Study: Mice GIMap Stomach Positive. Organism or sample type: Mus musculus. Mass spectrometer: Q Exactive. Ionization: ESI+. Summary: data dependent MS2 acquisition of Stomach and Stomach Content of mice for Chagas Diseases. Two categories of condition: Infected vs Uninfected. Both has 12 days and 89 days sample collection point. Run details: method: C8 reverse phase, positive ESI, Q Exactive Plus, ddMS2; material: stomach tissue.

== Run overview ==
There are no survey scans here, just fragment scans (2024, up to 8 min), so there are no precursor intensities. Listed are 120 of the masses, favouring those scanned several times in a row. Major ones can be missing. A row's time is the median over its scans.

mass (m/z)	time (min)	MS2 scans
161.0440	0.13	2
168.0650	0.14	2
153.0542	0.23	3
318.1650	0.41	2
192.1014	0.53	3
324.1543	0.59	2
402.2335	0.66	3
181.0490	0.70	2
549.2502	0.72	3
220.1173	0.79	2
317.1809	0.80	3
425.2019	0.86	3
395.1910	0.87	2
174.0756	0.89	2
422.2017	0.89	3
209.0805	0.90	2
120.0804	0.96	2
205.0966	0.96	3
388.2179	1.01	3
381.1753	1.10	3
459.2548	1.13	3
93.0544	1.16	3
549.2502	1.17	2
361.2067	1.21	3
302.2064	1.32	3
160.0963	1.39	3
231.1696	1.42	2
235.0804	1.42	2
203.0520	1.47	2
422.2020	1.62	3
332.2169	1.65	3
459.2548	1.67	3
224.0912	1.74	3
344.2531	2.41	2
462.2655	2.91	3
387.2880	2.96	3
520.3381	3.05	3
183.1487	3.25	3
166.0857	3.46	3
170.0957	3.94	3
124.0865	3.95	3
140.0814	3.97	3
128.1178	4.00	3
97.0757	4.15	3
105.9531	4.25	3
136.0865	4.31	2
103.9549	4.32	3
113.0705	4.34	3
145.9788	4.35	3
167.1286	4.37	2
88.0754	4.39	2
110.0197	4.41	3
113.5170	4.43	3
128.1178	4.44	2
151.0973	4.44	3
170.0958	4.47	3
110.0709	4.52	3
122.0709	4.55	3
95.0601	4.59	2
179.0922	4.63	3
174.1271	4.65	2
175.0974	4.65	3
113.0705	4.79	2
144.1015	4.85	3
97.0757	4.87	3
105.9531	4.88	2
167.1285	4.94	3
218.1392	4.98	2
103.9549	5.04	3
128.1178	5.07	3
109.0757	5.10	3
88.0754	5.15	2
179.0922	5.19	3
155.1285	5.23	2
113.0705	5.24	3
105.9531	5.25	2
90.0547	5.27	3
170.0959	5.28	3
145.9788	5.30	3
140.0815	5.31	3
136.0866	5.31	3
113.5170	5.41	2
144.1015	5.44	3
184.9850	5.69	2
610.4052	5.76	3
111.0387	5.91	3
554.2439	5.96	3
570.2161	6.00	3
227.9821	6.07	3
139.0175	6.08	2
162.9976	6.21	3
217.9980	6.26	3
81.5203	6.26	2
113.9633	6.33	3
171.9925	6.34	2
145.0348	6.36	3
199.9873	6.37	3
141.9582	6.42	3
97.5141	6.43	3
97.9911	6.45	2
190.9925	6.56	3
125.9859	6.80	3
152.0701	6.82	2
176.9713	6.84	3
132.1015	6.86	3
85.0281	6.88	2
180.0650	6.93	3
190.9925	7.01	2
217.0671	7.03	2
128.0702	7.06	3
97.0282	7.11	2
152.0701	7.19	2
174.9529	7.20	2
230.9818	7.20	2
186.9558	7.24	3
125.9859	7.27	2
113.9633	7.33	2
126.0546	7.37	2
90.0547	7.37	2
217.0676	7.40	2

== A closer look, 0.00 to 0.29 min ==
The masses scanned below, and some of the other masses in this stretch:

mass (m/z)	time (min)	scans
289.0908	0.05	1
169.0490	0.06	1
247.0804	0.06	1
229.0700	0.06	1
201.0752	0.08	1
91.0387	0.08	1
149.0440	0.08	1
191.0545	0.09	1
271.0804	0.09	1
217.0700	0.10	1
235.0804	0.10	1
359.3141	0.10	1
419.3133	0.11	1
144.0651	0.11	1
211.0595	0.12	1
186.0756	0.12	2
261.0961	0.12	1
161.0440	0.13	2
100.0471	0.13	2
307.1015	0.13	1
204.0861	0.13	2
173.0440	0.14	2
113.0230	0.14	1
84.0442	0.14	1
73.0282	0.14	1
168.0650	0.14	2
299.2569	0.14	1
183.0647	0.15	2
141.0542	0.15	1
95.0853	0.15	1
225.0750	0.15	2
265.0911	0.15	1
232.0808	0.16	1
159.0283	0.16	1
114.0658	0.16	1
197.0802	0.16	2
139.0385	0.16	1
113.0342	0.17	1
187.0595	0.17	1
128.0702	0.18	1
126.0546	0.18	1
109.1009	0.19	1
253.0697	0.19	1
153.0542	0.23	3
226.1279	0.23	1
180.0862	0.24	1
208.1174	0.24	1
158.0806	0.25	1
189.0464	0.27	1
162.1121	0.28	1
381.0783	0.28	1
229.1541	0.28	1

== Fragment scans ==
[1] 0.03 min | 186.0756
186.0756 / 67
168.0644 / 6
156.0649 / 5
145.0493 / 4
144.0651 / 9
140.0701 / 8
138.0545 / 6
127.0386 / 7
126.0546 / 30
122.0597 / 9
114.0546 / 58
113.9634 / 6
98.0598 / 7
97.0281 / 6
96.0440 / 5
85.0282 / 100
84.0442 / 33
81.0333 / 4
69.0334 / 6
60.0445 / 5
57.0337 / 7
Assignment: The ion is C8H12NO4+.
Fragment ions: 186.0756 C8H12NO4+ (precursor); 168.0644 C8H10NO3+ (loss of H2O); 156.0649 C7H10NO3+ (loss of CH2O); 145.0493 C6H9O4+ (loss of C2H3N); 144.0651 C6H10NO3+ (loss of C2H2O); 140.0701 C7H10NO2+ (loss of CH2O2); 138.0545 C7H8NO2+ (loss of CH4O2); 127.0386 C6H7O3+ (loss of C2H5NO); 126.0546 C6H8NO2+ (loss of C2H4O2); 122.0597 C7H8NO+ (loss of CH2O2 + H2O); 114.0546 C5H8NO2+ (loss of C3H4O2); 98.0598 C5H8NO+ (loss of C3H4O3); 97.0281 C5H5O2+ (loss of C3H7NO2); 96.0440 C5H6NO+ (loss of C3H6O3); 85.0282 C4H5O2+; 84.0442 C4H6NO+; 81.0333 C5H5O+; 69.0334 C4H5O+; 60.0445 C2H6NO+; 57.0337 C3H5O+

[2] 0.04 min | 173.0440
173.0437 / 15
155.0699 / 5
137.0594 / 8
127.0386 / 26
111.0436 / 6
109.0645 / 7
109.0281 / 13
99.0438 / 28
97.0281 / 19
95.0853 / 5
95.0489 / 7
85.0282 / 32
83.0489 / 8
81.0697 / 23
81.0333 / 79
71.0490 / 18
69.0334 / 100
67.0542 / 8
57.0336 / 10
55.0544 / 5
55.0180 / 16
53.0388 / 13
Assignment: The ion is C7H9O5+.
Fragment ions: 173.0437 C7H9O5+ (precursor); 127.0386 C6H7O3+ (loss of CH2O2); 111.0436 C6H7O2+ (loss of CH2O3); 109.0281 C6H5O2+ (loss of CH2O2 + H2O); 99.0438 C5H7O2+ (loss of C2H2O3); 97.0281 C5H5O2+ (loss of C2H4O3); 95.0489 C6H7O+ (loss of CH2O4); 85.0282 C4H5O2+ (loss of C3H4O3); 83.0489 C5H7O+ (loss of C2H2O4); 81.0333 C5H5O+ (loss of C2H4O4); 71.0490 C4H7O+; 69.0334 C4H5O+; 67.0542 C5H7+; 57.0336 C3H5O+; 55.0544 C4H7+; 55.0180 C3H3O+; 53.0388 C4H5+

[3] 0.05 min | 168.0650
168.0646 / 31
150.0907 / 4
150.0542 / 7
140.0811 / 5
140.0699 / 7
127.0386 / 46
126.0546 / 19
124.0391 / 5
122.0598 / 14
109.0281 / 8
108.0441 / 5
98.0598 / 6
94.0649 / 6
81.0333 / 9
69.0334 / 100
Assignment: The ion is C8H10NO3+.
Fragment ions: 168.0646 C8H10NO3+ (precursor); 150.0542 C8H8NO2+ (loss of H2O); 140.0699 C7H10NO2+ (loss of CO); 127.0386 C6H7O3+ (loss of C2H3N); 126.0546 C6H8NO2+ (loss of C2H2O); 124.0391 C6H6NO2+ (loss of C2H4O); 122.0598 C7H8NO+ (loss of CH2O2); 109.0281 C6H5O2+ (loss of C2H5NO); 108.0441 C6H6NO+ (loss of C2H4O2); 98.0598 C5H8NO+ (loss of C3H2O2); 94.0649 C6H8N+ (loss of C2H2O3); 81.0333 C5H5O+ (loss of C3H5NO2); 69.0334 C4H5O+ (loss of C4H5NO2)

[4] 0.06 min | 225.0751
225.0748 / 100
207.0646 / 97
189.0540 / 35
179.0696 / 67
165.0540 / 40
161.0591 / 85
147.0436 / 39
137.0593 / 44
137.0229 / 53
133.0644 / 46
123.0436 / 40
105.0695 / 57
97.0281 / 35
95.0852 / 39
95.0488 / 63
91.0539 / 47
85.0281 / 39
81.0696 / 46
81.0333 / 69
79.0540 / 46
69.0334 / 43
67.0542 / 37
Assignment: The ion is C11H13O5+.
Fragment ions: 225.0748 C11H13O5+ (precursor); 207.0646 C11H11O4+ (loss of H2O); 189.0540 C11H9O3+ (loss of 2 H2O); 179.0696 C10H11O3+ (loss of CH2O2); 165.0540 C9H9O3+ (loss of C2H4O2); 161.0591 C10H9O2+ (loss of CH2O2 + H2O); 147.0436 C9H7O2+ (loss of C2H6O3); 137.0593 C8H9O2+ (loss of C3H4O3); 137.0229 C7H5O3+ (loss of C4H8O2); 133.0644 C9H9O+ (loss of C2H4O4); 123.0436 C7H7O2+; 105.0695 C8H9+; 97.0281 C5H5O2+; 95.0852 C7H11+; 95.0488 C6H7O+; 91.0539 C7H7+; 85.0281 C4H5O2+; 81.0696 C6H9+; 81.0333 C5H5O+; 79.0540 C6H7+; 69.0334 C4H5O+; 67.0542 C5H7+

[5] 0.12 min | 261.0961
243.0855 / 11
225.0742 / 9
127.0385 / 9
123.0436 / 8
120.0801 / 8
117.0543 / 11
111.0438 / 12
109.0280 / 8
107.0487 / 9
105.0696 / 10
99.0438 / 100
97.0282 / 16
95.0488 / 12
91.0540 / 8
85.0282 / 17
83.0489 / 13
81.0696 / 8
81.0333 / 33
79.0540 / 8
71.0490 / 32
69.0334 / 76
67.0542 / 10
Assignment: The ion is C11H17O7+.
Fragment ions: 243.0855 C11H15O6+ (loss of H2O); 225.0742 C11H13O5+ (loss of 2 H2O); 127.0385 C6H7O3+; 123.0436 C7H7O2+; 117.0543 C5H9O3+; 111.0438 C6H7O2+; 109.0280 C6H5O2+; 107.0487 C7H7O+; 105.0696 C8H9+; 99.0438 C5H7O2+; 97.0282 C5H5O2+; 95.0488 C6H7O+; 91.0540 C7H7+; 85.0282 C4H5O2+; 83.0489 C5H7O+; 81.0696 C6H9+; 81.0333 C5H5O+; 79.0540 C6H7+; 71.0490 C4H7O+; 69.0334 C4H5O+; 67.0542 C5H7+

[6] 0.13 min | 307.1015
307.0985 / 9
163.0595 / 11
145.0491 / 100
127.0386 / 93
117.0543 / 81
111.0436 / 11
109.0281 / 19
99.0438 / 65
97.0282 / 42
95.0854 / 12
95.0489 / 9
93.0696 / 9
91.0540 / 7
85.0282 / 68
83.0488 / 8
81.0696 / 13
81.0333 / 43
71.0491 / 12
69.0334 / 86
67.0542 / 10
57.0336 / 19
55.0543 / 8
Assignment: The ion is C12H19O9+.
Fragment ions: 307.0985 C12H19O9+ (precursor); 163.0595 C6H11O5+; 145.0491 C6H9O4+; 127.0386 C6H7O3+; 117.0543 C5H9O3+; 111.0436 C6H7O2+; 109.0281 C6H5O2+; 99.0438 C5H7O2+; 97.0282 C5H5O2+; 95.0854 C7H11+; 95.0489 C6H7O+; 93.0696 C7H9+; 91.0540 C7H7+; 85.0282 C4H5O2+; 83.0488 C5H7O+; 81.0696 C6H9+; 81.0333 C5H5O+; 71.0491 C4H7O+; 69.0334 C4H5O+; 67.0542 C5H7+; 57.0336 C3H5O+; 55.0543 C4H7+

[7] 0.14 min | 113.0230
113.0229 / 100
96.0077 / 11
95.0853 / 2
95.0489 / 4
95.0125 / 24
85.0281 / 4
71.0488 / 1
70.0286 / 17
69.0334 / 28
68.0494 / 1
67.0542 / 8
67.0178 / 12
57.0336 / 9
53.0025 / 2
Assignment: The ion is C5H5O3+.
Fragment ions: 113.0229 C5H5O3+ (precursor); 95.0125 C5H3O2+ (loss of H2O); 85.0281 C4H5O2+ (loss of CO); 69.0334 C4H5O+ (loss of CO2); 67.0178 C4H3O+ (loss of CH2O2); 57.0336 C3H5O+ (loss of C2O2); 53.0025 C3HO+ (loss of C2H4O2)

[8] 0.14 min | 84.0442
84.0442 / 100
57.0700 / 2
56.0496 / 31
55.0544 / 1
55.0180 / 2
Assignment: Ion C4H6NO+, likely [M+H]+ of C4H5NO; structure open.
Fragment ions: 84.0442 C4H6NO+ (precursor); 56.0496 C3H6N+ (loss of CO); 55.0180 C3H3O+ (loss of CH3N)

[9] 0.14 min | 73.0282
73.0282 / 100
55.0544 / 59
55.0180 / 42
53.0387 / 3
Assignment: Ion C3H5O2+, likely [M+H]+ of C3H4O2; structure open.

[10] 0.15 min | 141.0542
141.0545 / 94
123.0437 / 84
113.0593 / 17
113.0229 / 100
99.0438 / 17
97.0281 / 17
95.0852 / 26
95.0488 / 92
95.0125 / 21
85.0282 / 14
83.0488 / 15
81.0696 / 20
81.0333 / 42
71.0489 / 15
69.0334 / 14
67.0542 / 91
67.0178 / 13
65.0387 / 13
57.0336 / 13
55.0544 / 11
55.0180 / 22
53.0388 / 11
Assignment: The ion is C7H9O3+.
Fragment ions: 141.0545 C7H9O3+ (precursor); 123.0437 C7H7O2+ (loss of H2O); 113.0593 C6H9O2+ (loss of CO); 113.0229 C5H5O3+ (loss of C2H4); 99.0438 C5H7O2+ (loss of C2H2O); 97.0281 C5H5O2+ (loss of C2H4O); 95.0488 C6H7O+ (loss of CH2O2); 95.0125 C5H3O2+ (loss of C2H6O); 85.0282 C4H5O2+ (loss of C3H4O); 83.0488 C5H7O+ (loss of C2H2O2); 81.0333 C5H5O+ (loss of C2H4O2); 71.0489 C4H7O+ (loss of C3H2O2); 69.0334 C4H5O+ (loss of C3H4O2); 67.0542 C5H7+ (loss of C2H2O3); 67.0178 C4H3O+ (loss of C3H6O2); 65.0387 C5H5+ (loss of C2H4O3); 57.0336 C3H5O+ (loss of C4H4O2); 55.0544 C4H7+ (loss of C3H2O3); 55.0180 C3H3O+ (loss of C4H6O2); 53.0388 C4H5+ (loss of C3H4O3)

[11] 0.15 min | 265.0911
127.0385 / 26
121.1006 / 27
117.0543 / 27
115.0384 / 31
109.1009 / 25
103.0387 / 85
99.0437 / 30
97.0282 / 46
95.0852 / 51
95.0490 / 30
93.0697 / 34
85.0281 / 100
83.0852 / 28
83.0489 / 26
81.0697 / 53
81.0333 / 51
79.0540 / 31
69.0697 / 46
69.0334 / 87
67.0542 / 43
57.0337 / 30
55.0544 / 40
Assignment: The ion is C10H17O8+.
Fragment ions: 127.0385 C6H7O3+; 117.0543 C5H9O3+; 115.0384 C5H7O3+; 109.1009 C8H13+; 103.0387 C4H7O3+; 99.0437 C5H7O2+; 97.0282 C5H5O2+; 95.0852 C7H11+; 95.0490 C6H7O+; 93.0697 C7H9+; 85.0281 C4H5O2+; 83.0852 C6H11+; 83.0489 C5H7O+; 81.0697 C6H9+; 81.0333 C5H5O+; 79.0540 C6H7+; 69.0697 C5H9+; 69.0334 C4H5O+; 67.0542 C5H7+; 57.0337 C3H5O+; 55.0544 C4H7+

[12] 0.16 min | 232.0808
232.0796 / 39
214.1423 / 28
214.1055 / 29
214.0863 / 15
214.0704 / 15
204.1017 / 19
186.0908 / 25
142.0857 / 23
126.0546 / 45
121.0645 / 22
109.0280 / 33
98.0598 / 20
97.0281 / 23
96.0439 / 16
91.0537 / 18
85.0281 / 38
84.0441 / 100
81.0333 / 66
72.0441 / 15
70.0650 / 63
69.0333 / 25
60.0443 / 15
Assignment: The ion is C9H14NO6+.
Fragment ions: 232.0796 C9H14NO6+ (precursor); 214.0704 C9H12NO5+ (loss of H2O); 142.0857 C7H12NO2+ (loss of C2H2O4); 126.0546 C6H8NO2+; 121.0645 C8H9O+; 109.0280 C6H5O2+; 98.0598 C5H8NO+; 97.0281 C5H5O2+; 96.0439 C5H6NO+; 91.0537 C7H7+; 85.0281 C4H5O2+; 84.0441 C4H6NO+; 81.0333 C5H5O+; 72.0441 C3H6NO+; 70.0650 C4H8N+; 69.0333 C4H5O+; 60.0443 C2H6NO+
Candidates for C9H15NO7 [M+H-H2O]+, with the chance of each: CC(=O)N(C=O)C1C(O)OC(CO)C(O)C1O 0.08; CC(=O)NC1C(C(=O)O)OC(CO)C(O)C1O 0.03; other 0.89

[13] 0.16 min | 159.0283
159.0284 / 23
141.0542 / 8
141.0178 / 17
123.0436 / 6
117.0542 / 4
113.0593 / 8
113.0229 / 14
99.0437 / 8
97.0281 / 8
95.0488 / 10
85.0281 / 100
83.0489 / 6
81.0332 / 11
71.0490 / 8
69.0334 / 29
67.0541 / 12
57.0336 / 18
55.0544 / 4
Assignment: The ion is C6H7O5+.
Fragment ions: 159.0284 C6H7O5+ (precursor); 141.0178 C6H5O4+ (loss of H2O); 113.0229 C5H5O3+ (loss of CH2O2); 97.0281 C5H5O2+ (loss of CH2O3); 85.0281 C4H5O2+ (loss of C2H2O3); 81.0332 C5H5O+ (loss of CH2O4); 71.0490 C4H7O+ (loss of C2O4); 69.0334 C4H5O+ (loss of C2H2O4); 57.0336 C3H5O+
Candidates, with the chance of each: Ascorbic acid, O=C1OC(C(O)CO)C(O)=C1O as [M+H-H2O]+ 0.13; 3,4,5-trihydroxy-2-(hydroxymethyl)-2,3-dihydropyran-6-one, O=C1OC(CO)C(O)C(O)=C1O as [M+H-H2O]+ 0.06; 3,4-bis(hydroxymethyl)furan-2,5-dione, O=C1OC(=O)C(CO)=C1CO as [M+H]+ 0.04; 3,4,5-trihydroxy-2,7-dioxabicyclo[4.2.0]octan-8-one, O=C1OC2C1OC(O)C(O)C2O as [M+H-H2O]+ 0.03; other 0.74

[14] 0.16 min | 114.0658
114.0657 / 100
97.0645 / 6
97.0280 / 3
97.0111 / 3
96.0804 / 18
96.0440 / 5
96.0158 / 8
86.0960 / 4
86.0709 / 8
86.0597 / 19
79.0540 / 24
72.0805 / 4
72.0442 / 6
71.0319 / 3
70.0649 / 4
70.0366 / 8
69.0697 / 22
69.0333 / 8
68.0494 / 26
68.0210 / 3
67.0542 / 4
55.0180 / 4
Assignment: The ion is C4H8N3O+. A better scan would help confirm this.

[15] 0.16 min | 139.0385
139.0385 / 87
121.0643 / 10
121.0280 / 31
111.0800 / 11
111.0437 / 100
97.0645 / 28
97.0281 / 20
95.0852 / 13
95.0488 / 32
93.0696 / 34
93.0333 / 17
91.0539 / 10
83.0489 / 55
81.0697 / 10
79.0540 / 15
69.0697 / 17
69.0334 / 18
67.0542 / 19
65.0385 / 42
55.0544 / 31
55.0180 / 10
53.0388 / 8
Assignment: The ion is C7H7O3+.
Fragment ions: 139.0385 C7H7O3+ (precursor); 121.0280 C7H5O2+ (loss of H2O); 111.0437 C6H7O2+ (loss of CO); 97.0281 C5H5O2+ (loss of C2H2O); 95.0488 C6H7O+ (loss of CO2); 93.0333 C6H5O+ (loss of CH2O2); 83.0489 C5H7O+ (loss of C2O2); 69.0334 C4H5O+ (loss of C3H2O2); 67.0542 C5H7+ (loss of C2O3); 65.0385 C5H5+ (loss of C2H2O3); 55.0544 C4H7+ (loss of C3O3); 55.0180 C3H3O+ (loss of C4H4O2); 53.0388 C4H5+ (loss of C3H2O3)

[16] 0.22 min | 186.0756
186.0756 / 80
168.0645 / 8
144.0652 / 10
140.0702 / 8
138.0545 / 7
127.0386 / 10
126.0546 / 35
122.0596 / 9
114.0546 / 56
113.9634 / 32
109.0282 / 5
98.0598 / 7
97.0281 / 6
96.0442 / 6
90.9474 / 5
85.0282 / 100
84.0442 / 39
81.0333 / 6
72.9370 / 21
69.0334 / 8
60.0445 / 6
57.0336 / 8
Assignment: The ion is C8H12NO4+.
Fragment ions: 186.0756 C8H12NO4+ (precursor); 168.0645 C8H10NO3+ (loss of H2O); 144.0652 C6H10NO3+ (loss of C2H2O); 140.0702 C7H10NO2+ (loss of CH2O2); 138.0545 C7H8NO2+ (loss of CH4O2); 127.0386 C6H7O3+ (loss of C2H5NO); 126.0546 C6H8NO2+ (loss of C2H4O2); 122.0596 C7H8NO+ (loss of CH2O2 + H2O); 114.0546 C5H8NO2+ (loss of C3H4O2); 109.0282 C6H5O2+ (loss of C2H7NO2); 98.0598 C5H8NO+ (loss of C3H4O3); 97.0281 C5H5O2+ (loss of C3H7NO2); 96.0442 C5H6NO+ (loss of C3H6O3); 85.0282 C4H5O2+; 84.0442 C4H6NO+; 81.0333 C5H5O+; 69.0334 C4H5O+; 60.0445 C2H6NO+; 57.0336 C3H5O+

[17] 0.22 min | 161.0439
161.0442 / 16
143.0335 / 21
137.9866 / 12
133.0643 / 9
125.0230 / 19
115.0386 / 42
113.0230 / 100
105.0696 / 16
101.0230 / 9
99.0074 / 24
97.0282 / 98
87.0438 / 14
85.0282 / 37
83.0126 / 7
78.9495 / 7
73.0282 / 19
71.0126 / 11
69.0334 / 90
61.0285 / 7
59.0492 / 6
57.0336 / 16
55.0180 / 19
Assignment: The ion is C6H9O5+.
Fragment ions: 161.0442 C6H9O5+ (precursor); 143.0335 C6H7O4+ (loss of H2O); 125.0230 C6H5O3+ (loss of 2 H2O); 115.0386 C5H7O3+ (loss of CH2O2); 113.0230 C5H5O3+ (loss of CH4O2); 101.0230 C4H5O3+ (loss of C2H4O2); 99.0074 C4H3O3+ (loss of C2H6O2); 97.0282 C5H5O2+ (loss of CH2O2 + H2O); 87.0438 C4H7O2+ (loss of C2H2O3); 85.0282 C4H5O2+ (loss of C2H4O3); 83.0126 C4H3O2+ (loss of C2H6O3); 73.0282 C3H5O2+ (loss of C3H4O3); 71.0126 C3H3O2+ (loss of C3H6O3); 69.0334 C4H5O+ (loss of C2H4O4); 61.0285 C2H5O2+; 59.0492 C3H7O+; 57.0336 C3H5O+; 55.0180 C3H3O+
Candidates, with the chance of each: Glucono-1,5-lactone, O=C1OC(CO)C(O)C(O)C1O as [M+H-H2O]+ 0.23; ribo-Hexos-3-ulose, O=CC(O)C(=O)C(O)C(O)CO as [M+H-H2O]+ 0.11; 3-dehydrolevoglucosan, O=C1C(O)C2COC(O2)C1O as [M+H]+ 0.09; Gluconic acid, O=C(O)C(O)C(O)C(O)C(O)CO as [M+H-2H2O]+ 0.05; other 0.52

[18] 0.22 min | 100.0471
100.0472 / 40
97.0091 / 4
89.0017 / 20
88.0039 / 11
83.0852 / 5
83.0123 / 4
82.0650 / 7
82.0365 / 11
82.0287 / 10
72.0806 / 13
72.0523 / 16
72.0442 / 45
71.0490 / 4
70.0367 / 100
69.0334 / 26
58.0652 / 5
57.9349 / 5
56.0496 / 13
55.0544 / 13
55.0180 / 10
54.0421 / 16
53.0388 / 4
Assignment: The ion is C5H7O2+. What was isolated is the M+1 isotope of that ion.

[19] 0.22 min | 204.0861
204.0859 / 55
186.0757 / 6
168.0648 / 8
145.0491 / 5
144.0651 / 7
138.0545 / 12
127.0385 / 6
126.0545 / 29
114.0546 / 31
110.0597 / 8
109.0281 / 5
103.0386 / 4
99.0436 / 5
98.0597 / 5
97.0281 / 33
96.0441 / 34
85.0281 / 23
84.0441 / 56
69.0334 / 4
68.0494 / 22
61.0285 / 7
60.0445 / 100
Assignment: The ion is C8H14NO5+. Class: Organooxygen compounds.
Fragment ions: 204.0859 C8H14NO5+ (precursor); 186.0757 C8H12NO4+ (loss of H2O); 168.0648 C8H10NO3+ (loss of 2 H2O); 145.0491 C6H9O4+ (loss of C2H5NO); 144.0651 C6H10NO3+ (loss of C2H4O2); 138.0545 C7H8NO2+; 127.0385 C6H7O3+ (loss of C2H7NO2); 126.0545 C6H8NO2+ (loss of C2H6O3); 114.0546 C5H8NO2+ (loss of C3H6O3); 110.0597 C6H8NO+ (loss of C2H6O4); 109.0281 C6H5O2+; 103.0386 C4H7O3+; 99.0436 C5H7O2+; 98.0597 C5H8NO+; 97.0281 C5H5O2+; 96.0441 C5H6NO+; 85.0281 C4H5O2+; 84.0441 C4H6NO+; 69.0334 C4H5O+; 68.0494 C4H6N+; 61.0285 C2H5O2+; 60.0445 C2H6NO+

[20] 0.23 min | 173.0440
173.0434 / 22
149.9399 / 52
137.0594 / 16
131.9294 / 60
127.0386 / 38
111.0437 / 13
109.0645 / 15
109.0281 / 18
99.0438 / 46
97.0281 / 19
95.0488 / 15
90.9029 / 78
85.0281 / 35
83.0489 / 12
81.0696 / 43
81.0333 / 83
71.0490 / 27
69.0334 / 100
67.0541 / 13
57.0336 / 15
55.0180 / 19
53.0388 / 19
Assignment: The ion is C7H9O5+. A better scan would help confirm this.
Fragment ions: 173.0434 C7H9O5+ (precursor); 127.0386 C6H7O3+ (loss of CH2O2); 111.0437 C6H7O2+ (loss of CH2O3); 109.0281 C6H5O2+ (loss of CH2O2 + H2O); 99.0438 C5H7O2+ (loss of C2H2O3); 97.0281 C5H5O2+ (loss of C2H4O3); 95.0488 C6H7O+ (loss of CH2O4); 85.0281 C4H5O2+ (loss of C3H4O3); 83.0489 C5H7O+ (loss of C2H2O4); 81.0333 C5H5O+ (loss of C2H4O4); 71.0490 C4H7O+; 69.0334 C4H5O+; 67.0541 C5H7+; 57.0336 C3H5O+; 55.0180 C3H3O+; 53.0388 C4H5+

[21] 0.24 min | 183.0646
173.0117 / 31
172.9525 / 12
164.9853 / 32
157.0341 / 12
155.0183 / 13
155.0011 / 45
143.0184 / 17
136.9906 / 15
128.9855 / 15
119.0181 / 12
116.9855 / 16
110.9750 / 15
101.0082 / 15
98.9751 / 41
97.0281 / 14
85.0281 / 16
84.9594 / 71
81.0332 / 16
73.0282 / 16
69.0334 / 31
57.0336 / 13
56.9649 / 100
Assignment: Tentative composition C9H11O4+. Much of the strong signal is not assigned to this ion.

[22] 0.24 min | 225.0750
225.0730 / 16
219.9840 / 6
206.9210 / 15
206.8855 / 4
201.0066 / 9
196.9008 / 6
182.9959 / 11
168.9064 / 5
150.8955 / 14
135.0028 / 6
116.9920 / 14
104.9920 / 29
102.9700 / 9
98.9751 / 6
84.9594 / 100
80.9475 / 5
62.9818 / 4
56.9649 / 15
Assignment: The ion is C11H13O5+. A better scan would help confirm this. Much of the strong signal is not assigned to this ion.

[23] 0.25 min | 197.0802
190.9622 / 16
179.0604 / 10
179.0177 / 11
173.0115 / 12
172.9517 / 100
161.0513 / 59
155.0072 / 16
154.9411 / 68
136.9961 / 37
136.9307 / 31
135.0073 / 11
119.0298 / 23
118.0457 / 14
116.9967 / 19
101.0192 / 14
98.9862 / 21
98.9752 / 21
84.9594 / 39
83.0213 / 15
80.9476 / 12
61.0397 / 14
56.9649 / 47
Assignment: Tentative composition C10H13O4+. Much of the strong signal is not assigned to this ion.

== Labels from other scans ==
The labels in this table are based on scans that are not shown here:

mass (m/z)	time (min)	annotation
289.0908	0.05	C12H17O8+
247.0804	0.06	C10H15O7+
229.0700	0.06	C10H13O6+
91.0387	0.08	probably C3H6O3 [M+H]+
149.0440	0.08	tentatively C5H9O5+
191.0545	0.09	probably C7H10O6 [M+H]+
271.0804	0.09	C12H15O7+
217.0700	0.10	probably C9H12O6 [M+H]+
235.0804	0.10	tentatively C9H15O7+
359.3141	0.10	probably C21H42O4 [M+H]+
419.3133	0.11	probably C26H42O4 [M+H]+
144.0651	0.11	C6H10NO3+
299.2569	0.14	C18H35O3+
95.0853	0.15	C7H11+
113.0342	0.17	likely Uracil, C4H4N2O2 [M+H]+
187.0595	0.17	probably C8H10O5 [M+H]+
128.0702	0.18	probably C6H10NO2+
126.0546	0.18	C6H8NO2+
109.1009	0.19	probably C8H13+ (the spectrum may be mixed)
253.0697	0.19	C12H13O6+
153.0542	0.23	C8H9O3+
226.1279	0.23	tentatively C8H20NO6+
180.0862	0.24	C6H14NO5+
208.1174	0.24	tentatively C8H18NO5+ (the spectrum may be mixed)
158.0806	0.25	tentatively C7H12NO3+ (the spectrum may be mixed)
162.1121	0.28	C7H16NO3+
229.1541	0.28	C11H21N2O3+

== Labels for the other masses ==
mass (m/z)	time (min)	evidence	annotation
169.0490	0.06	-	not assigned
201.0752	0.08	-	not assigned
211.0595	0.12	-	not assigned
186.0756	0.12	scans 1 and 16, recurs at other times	C8H12NO4+ (perhaps background, or a peak's tail)
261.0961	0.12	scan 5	C11H17O7+
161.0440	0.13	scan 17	C6H9O5+
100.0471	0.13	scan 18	perhaps an isotope peak of C5H7O2+
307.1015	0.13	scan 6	C12H19O9+
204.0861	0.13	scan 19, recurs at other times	C8H14NO5+ (perhaps background, or a peak's tail)
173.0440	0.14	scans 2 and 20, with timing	probably [M+H-H2O]+ of the molecule that gives 191.0545 (C7H10O6)
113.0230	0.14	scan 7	C5H5O3+
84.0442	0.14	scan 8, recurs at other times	probably C4H5NO [M+H]+ (perhaps background, or a peak's tail)
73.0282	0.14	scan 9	probably C3H4O2 [M+H]+
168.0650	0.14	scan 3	C8H10NO3+
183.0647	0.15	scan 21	tentatively C9H11O4+ (the spectrum may be mixed)
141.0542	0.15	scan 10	C7H9O3+
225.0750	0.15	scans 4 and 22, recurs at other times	C11H13O5+ (perhaps background, or a peak's tail)
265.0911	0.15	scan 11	C10H17O8+
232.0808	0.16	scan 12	C9H14NO6+
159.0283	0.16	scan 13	C6H7O5+
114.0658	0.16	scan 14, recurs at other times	probably C4H8N3O+ (perhaps background, or a peak's tail)
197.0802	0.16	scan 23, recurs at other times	tentatively C10H13O4+ (the spectrum may be mixed) (perhaps background, or a peak's tail)
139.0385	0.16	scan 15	C7H7O3+
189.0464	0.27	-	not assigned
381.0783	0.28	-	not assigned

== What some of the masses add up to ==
- At 0.09 min, 2 masses probably come from one molecule, C7H10O6: 191.0545 [M+H]+ and 173.0440 [M+H-H2O]+.